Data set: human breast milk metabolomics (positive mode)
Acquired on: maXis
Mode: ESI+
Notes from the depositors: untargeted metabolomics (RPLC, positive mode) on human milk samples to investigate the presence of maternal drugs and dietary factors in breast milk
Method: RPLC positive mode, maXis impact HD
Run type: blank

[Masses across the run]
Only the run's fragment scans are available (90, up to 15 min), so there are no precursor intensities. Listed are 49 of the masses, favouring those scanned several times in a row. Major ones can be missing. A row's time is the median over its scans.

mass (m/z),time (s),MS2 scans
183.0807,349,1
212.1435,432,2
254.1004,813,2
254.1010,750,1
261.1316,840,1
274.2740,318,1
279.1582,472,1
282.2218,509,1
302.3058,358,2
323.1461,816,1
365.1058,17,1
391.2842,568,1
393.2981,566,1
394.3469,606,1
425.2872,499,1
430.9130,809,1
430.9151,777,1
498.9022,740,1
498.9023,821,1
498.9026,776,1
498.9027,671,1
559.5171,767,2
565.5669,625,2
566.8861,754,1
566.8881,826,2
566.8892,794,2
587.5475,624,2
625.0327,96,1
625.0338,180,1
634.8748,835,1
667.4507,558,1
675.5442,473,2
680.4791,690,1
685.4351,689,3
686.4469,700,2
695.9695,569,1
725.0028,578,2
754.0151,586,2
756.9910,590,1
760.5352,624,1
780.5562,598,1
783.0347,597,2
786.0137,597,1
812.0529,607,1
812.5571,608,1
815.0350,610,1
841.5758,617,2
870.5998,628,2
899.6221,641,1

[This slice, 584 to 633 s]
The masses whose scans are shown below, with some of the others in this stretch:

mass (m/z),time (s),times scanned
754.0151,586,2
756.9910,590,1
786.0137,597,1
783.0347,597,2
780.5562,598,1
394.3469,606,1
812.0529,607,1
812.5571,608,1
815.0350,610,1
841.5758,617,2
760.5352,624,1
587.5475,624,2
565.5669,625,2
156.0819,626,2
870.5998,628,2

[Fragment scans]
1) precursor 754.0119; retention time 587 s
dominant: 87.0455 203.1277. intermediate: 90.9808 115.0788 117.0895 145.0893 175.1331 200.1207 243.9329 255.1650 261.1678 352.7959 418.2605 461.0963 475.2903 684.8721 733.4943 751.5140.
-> Small ions: 87.0455 C4H7O2+. No formula scored well. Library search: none.

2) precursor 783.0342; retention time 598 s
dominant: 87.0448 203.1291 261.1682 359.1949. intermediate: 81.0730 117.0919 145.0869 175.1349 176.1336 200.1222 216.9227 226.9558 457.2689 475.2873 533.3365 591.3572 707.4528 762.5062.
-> Small ions: 87.0448 C4H7O2+. No formula scored well. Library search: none.

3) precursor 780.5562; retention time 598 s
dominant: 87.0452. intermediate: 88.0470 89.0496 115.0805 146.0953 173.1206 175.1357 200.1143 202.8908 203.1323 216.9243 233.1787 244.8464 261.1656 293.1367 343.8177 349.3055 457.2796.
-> Tentative composition C44H79NO8P+. Estimated probability 0.51.
Annotated peaks:
m/z 293.1367 C16H21O5+
m/z 261.1656 C20H21+
m/z 146.0953 C10H12N+
m/z 87.0452 C4H7O2+

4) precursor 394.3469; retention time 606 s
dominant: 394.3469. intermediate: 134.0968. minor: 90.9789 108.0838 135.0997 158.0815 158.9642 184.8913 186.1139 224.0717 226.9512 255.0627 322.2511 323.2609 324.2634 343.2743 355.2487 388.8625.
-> Tentative composition C28H44N+. Estimated probability 0.57.
Annotated peaks:
m/z 394.3469 precursor
m/z 322.2511 C23H32N+ (C5H12 lost)
m/z 134.0968 C9H12N+

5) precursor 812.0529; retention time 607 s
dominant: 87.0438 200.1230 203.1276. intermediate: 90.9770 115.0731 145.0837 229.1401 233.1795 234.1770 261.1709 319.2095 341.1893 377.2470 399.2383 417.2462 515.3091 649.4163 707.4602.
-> Small ions: 87.0438 C4H7O2+. No formula scored well. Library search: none.

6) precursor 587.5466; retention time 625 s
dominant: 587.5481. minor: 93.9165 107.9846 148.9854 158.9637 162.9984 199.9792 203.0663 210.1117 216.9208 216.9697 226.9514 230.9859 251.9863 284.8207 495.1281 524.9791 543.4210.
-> Tentative composition C36H72N2NaO2+. This ion alone may not settle the call.

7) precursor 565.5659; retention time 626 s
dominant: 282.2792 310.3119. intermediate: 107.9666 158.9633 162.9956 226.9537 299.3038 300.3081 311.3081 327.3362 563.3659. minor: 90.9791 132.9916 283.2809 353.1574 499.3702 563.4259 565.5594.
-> [M+H]+ of C36H72N2O2; a weak lead is N-[2-(hexadecanoylamino)ethyl]octadecanamide, CCCCCCCCCCCCCCCCCC(=O)NCCNC(=O)CCCCCCCCCCCCCCC or something close to it. This scan alone may not settle the call. Estimated probability 0.69.
Annotated peaks:
m/z 327.3362 C20H43N2O+
m/z 311.3081 C19H39N2O+
m/z 310.3119 C20H40NO+
m/z 299.3038 C18H39N2O+
m/z 282.2792 C18H36NO+

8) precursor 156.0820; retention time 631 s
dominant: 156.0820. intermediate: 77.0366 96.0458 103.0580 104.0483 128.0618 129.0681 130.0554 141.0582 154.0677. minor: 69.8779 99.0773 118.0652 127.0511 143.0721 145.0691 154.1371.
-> Likely formula C11H9N ([M+H]+, ion C11H10N+).

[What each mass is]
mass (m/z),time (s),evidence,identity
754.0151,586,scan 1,unlabelled
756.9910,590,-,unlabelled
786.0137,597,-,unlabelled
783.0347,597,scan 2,unlabelled
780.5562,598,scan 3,tentatively C44H79NO8P+
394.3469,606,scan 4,tentatively C28H44N+
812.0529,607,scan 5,unlabelled
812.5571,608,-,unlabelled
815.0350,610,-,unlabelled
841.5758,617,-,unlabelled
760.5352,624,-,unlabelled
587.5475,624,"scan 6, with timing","probably [M+Na]+ of the molecule that gives 565.5669 (tentatively N-[2-(hexadecanoylamino)ethyl]octadecanamide or an isomer), usually a lab contaminant"
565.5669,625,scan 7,"tentatively N-[2-(hexadecanoylamino)ethyl]octadecanamide or an isomer, C36H72N2O2 [M+H]+, usually a lab contaminant"
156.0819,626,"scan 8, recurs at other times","probably C11H9N [M+H]+ (perhaps background, or a peak's tail)"
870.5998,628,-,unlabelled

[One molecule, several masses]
- At 625 s, 2 masses probably come from one molecule, tentatively N-[2-(hexadecanoylamino)ethyl]octadecanamide or an isomer (C36H72N2O2), usually a lab contaminant: 565.5669 [M+H]+ and 587.5475 [M+Na]+.